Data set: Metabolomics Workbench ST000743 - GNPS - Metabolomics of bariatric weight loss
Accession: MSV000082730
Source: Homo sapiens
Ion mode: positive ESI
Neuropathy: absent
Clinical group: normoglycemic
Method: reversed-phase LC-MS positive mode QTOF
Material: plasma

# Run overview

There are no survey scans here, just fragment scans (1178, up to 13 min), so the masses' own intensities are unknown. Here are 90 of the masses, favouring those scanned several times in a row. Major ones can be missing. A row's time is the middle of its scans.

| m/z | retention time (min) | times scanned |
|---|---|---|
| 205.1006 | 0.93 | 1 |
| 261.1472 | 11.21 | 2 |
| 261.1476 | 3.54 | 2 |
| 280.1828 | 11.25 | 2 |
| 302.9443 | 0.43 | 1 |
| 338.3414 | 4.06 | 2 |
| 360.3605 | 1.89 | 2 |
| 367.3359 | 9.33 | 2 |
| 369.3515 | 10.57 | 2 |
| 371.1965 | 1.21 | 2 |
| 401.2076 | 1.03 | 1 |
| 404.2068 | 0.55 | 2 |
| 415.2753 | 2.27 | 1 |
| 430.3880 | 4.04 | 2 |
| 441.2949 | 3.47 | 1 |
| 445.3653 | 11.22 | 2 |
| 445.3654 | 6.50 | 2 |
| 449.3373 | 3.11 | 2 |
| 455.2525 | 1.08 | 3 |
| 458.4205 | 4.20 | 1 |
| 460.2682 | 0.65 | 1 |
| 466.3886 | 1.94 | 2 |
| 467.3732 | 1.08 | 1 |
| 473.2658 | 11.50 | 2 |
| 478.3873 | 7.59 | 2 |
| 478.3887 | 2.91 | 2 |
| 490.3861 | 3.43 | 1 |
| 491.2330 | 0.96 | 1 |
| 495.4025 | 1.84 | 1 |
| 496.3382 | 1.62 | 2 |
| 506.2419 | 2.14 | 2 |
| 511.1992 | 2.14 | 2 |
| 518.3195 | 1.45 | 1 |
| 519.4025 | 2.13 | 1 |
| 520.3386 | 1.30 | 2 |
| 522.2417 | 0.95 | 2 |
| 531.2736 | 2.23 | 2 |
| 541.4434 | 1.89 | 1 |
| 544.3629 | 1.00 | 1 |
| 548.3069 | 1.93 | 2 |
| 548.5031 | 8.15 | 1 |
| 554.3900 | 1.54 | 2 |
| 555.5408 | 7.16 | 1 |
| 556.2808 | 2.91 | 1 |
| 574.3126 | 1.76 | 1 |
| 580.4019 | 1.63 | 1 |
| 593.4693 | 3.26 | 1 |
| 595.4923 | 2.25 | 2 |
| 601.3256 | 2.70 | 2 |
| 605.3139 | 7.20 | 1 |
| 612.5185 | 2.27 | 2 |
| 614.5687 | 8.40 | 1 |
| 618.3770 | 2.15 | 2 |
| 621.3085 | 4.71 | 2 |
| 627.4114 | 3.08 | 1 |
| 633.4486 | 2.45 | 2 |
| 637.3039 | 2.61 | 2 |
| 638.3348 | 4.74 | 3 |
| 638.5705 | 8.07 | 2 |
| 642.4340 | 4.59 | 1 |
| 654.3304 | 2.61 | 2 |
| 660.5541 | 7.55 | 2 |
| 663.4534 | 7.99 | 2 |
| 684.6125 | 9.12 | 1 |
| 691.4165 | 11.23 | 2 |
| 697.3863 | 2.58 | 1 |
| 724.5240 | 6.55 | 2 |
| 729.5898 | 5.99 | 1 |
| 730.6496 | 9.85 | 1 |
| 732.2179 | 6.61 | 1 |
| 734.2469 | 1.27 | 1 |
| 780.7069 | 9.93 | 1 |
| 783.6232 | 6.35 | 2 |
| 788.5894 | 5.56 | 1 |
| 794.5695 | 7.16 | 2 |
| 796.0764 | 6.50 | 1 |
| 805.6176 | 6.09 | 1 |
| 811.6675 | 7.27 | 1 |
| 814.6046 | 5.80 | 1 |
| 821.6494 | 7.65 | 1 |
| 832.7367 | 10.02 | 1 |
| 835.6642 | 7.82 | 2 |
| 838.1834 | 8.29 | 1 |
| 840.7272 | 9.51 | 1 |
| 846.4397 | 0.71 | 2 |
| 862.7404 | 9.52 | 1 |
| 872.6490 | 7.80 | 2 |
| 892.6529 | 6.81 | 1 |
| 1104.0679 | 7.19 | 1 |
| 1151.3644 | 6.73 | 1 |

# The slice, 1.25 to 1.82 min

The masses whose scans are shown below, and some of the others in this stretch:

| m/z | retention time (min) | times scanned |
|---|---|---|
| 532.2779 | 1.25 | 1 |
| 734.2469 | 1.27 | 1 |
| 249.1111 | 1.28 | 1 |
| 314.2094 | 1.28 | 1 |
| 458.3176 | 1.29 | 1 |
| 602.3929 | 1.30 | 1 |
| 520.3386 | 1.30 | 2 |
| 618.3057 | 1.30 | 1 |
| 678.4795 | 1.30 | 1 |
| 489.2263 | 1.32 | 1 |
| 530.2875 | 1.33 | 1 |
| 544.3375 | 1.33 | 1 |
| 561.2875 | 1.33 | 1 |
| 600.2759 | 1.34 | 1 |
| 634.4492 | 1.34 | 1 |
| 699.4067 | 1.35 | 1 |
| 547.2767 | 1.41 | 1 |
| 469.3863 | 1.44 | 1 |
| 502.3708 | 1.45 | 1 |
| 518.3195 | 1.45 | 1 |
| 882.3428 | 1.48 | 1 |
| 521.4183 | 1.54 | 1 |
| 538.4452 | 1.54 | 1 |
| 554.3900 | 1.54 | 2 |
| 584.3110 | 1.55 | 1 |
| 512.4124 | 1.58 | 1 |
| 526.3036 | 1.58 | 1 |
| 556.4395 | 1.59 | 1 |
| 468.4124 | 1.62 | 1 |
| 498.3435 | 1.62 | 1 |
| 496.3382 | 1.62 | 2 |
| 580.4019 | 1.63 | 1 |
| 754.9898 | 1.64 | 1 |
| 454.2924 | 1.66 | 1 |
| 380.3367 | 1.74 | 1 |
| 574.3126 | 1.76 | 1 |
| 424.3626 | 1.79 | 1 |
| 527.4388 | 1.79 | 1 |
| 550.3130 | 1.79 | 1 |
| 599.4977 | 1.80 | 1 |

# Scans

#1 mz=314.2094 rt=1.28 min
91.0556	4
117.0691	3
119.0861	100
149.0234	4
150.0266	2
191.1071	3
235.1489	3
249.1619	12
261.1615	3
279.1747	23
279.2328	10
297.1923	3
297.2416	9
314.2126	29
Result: Ranked ion formulas (unconfirmed): C20H28NO2+ 0.36. Small ions: 119.0861 C9H11+.

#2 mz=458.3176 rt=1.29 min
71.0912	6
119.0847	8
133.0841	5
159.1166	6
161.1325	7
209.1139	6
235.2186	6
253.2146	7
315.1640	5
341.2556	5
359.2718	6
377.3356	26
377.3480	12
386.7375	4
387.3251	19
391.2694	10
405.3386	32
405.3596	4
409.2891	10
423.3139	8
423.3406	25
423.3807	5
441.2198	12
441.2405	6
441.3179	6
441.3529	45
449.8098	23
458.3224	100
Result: Small ions: 161.1325 C12H17+, 159.1166 C12H15+, 119.0847 C9H11+.

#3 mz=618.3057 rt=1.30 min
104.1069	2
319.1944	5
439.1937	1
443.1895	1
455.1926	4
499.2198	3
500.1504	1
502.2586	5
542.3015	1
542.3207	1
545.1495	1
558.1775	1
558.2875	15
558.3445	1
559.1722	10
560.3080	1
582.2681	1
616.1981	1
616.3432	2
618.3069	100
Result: Mass differences fit C2H4O2 to 558.2875. Small ions: 104.1069 C5H14NO+.

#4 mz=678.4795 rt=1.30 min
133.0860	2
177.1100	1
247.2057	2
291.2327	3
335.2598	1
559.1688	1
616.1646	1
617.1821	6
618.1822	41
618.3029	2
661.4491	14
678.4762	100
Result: Best ion formula, uncertain: C35H68NO11+.

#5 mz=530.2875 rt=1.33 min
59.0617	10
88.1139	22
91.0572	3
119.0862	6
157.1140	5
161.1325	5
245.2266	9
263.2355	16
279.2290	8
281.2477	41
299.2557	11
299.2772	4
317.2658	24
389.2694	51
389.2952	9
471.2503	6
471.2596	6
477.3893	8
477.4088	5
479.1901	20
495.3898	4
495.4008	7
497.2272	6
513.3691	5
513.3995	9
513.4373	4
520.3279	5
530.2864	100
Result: Mass differences fit C2H8NO4P to 389.2694. Small ions: 161.1325 C12H17+, 119.0862 C9H11+.

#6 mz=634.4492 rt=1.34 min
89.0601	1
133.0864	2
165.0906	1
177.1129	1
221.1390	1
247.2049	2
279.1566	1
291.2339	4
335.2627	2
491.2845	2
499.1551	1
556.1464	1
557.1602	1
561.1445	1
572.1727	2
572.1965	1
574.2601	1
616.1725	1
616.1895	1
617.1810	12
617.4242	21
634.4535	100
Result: Best ion formula, uncertain: C33H64NO10+. A better scan would help confirm this. Estimated probability 0.63.
Annotated peaks:
  634.4535 precursor
  617.4242 C33H61O10+ (loss of NH3)
  491.2845 C24H43O10+
  247.2049 C17H27O+
  177.1129 C8H17O4+
  133.0864 C6H13O3+
  89.0601 C4H9O2+

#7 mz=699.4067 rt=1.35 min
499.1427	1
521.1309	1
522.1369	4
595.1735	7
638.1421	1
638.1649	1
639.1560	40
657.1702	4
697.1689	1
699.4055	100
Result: Best ion formula, uncertain: C35H64KO11+. Another ion of the same compound would help confirm this.

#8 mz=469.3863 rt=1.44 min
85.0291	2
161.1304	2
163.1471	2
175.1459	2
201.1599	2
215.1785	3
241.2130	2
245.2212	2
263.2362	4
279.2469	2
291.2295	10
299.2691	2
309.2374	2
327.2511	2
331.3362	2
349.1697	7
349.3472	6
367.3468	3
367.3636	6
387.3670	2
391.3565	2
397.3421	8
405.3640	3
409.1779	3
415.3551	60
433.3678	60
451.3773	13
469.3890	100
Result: C28H53O5+; most likely C28H52O5 as [M+H]+. No structure assigned. Estimated probability 0.86.
Annotated peaks:
  469.3890 precursor
  451.3773 C28H51O4+ (loss of H2O)
  433.3678 C28H49O3+ (loss of 2 H2O)
  415.3551 C28H47O2+ (loss of 3 H2O)
  349.3472 C24H45O+
  263.2362 C18H31O+
  215.1785 C16H23+

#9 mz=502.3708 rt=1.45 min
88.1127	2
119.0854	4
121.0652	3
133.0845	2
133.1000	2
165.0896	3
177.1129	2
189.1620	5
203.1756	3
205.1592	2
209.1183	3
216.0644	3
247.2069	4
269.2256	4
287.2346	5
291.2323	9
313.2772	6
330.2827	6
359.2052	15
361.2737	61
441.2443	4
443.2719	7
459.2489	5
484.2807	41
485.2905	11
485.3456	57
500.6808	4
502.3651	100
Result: Mass differences fit NH3 to 485.3456. Small ions: 121.0652 C8H9O+, 119.0854 C9H11+.

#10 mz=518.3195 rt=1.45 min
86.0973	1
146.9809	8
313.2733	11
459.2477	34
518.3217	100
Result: A weak lead: LPC 16:0, C24H50NO7P, [M+Na]+. Estimated probability 0.63.
Annotated peaks:
  518.3217 precursor
  459.2477 C21H41NaO7P+ (loss of C3H9N)
  313.2733 C19H37O3+
  146.9809 C2H5NaO4P+

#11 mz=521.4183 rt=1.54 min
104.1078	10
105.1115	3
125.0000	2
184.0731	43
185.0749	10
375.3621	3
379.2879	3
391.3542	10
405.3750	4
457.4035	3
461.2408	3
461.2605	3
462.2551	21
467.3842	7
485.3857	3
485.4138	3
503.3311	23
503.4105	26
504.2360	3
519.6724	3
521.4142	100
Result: Mass differences fit H2O to 503.4105. Small ions: 104.1078 C5H14NO+.

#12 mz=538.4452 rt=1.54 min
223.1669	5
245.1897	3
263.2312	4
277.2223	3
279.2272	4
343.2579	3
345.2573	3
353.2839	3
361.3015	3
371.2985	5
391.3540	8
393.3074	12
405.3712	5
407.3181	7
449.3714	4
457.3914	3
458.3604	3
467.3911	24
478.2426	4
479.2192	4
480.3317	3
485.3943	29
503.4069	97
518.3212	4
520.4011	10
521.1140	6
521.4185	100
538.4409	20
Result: Ranked ion formulas (unconfirmed): C32H60NO5+ 0.92. The first would be C32H56O5 as [M+NH4]+. Assuming C32H60NO5+: fragments: 521.4185 C32H57O5+, 503.4069 C32H55O4+, 467.3911 C32H51O2+, 407.3181 C25H43O4+, 405.3712 C27H49O2+. Mass differences fit NH3 to 521.4185.

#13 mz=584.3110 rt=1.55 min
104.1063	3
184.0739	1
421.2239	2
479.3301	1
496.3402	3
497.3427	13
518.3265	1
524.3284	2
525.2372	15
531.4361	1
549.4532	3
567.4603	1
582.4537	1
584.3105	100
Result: Mass differences fit C3H9N to 525.2372. Small ions: 104.1063 C5H14NO+.

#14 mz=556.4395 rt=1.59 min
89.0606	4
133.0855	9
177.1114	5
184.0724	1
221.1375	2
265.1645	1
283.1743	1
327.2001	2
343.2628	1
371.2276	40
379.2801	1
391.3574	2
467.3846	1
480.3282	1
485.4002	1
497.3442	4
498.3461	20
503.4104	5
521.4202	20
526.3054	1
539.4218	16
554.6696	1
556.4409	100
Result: Tentatively Octaethylene glycol monododecyl ether, CCCCCCCCCCCCOCCOCCOCCOCCOCCOCCOCCOCCO or a related isomer (C28H58O9, [M+NH4]+).

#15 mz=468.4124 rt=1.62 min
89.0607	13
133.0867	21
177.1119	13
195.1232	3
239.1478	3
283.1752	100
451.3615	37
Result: Small ions: 133.0867 C6H13O3+, 89.0607 C4H9O2+.

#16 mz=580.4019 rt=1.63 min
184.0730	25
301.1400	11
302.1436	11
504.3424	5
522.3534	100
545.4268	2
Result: The ion is C27H59NNaO10+. Another ion of the same compound would help confirm this. Some main peaks are unassigned, so the spectrum may be mixed.

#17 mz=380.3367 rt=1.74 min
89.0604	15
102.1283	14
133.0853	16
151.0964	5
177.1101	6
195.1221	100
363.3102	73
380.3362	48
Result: [M+NH4]+ of C20H42O5; probably 3,6,9,12-Tetraoxatetracosan-1-ol, CCCCCCCCCCCCOCCOCCOCCOCCO or a near isomer. Estimated probability 0.79. Likely class: Organooxygen compounds.
Annotated peaks:
  380.3362 precursor
  363.3102 C20H43O5+ (loss of NH3)
  195.1221 C8H19O5+
  151.0964 C6H15O4+

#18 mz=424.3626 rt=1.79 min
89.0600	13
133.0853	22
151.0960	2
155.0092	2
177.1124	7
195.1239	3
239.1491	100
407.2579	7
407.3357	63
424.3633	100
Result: [M+NH4]+ of C22H46O6; probably Laureth-5, CCCCCCCCCCCCOCCOCCOCCOCCOCCO or a near isomer. Estimated probability 0.78. Likely class: Organooxygen compounds.
Annotated peaks:
  424.3633 precursor
  407.3357 C22H47O6+ (loss of NH3)
  239.1491 C10H23O6+

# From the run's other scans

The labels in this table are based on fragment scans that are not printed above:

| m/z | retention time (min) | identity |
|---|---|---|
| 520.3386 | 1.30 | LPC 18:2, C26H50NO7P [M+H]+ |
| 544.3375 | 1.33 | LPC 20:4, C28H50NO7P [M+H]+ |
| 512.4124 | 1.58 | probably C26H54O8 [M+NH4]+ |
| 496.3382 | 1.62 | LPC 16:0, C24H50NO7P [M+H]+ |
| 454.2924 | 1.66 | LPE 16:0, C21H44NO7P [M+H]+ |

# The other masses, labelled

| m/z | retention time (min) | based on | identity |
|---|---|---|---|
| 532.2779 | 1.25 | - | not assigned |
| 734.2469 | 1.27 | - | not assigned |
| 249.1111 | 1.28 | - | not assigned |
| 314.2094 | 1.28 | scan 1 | not assigned |
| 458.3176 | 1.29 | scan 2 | not assigned |
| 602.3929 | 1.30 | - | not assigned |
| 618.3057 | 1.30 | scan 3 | not assigned |
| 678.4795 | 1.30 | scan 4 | tentatively C35H68NO11+ |
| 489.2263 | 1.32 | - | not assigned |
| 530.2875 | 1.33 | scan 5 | not assigned |
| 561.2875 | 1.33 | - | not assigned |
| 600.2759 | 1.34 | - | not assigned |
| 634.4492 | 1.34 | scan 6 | tentatively C33H64NO10+ |
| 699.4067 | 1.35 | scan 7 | tentatively C35H64KO11+ |
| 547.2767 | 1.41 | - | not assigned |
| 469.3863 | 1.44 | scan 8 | probably C28H52O5 [M+H]+ |
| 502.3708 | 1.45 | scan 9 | not assigned |
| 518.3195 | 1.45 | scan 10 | tentatively LPC 16:0, C24H50NO7P [M+Na]+ |
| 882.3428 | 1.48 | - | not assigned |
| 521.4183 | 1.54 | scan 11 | not assigned |
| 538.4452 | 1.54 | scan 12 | not assigned |
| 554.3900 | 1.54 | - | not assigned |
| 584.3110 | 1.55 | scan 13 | not assigned |
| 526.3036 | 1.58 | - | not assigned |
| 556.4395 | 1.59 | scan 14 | tentatively Octaethylene glycol monododecyl ether or an isomer, C28H58O9 [M+NH4]+, usually a lab contaminant |
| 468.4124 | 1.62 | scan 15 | not assigned |
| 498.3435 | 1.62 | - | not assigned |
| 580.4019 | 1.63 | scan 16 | probably C27H59NNaO10+ (the spectrum may be mixed) |
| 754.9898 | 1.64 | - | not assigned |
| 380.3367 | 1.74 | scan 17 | likely 3,6,9,12-Tetraoxatetracosan-1-ol or an isomer, C20H42O5 [M+NH4]+, usually a lab contaminant |
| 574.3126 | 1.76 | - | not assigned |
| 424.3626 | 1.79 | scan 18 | likely Laureth-5 or an isomer, C22H46O6 [M+NH4]+, usually a lab contaminant |
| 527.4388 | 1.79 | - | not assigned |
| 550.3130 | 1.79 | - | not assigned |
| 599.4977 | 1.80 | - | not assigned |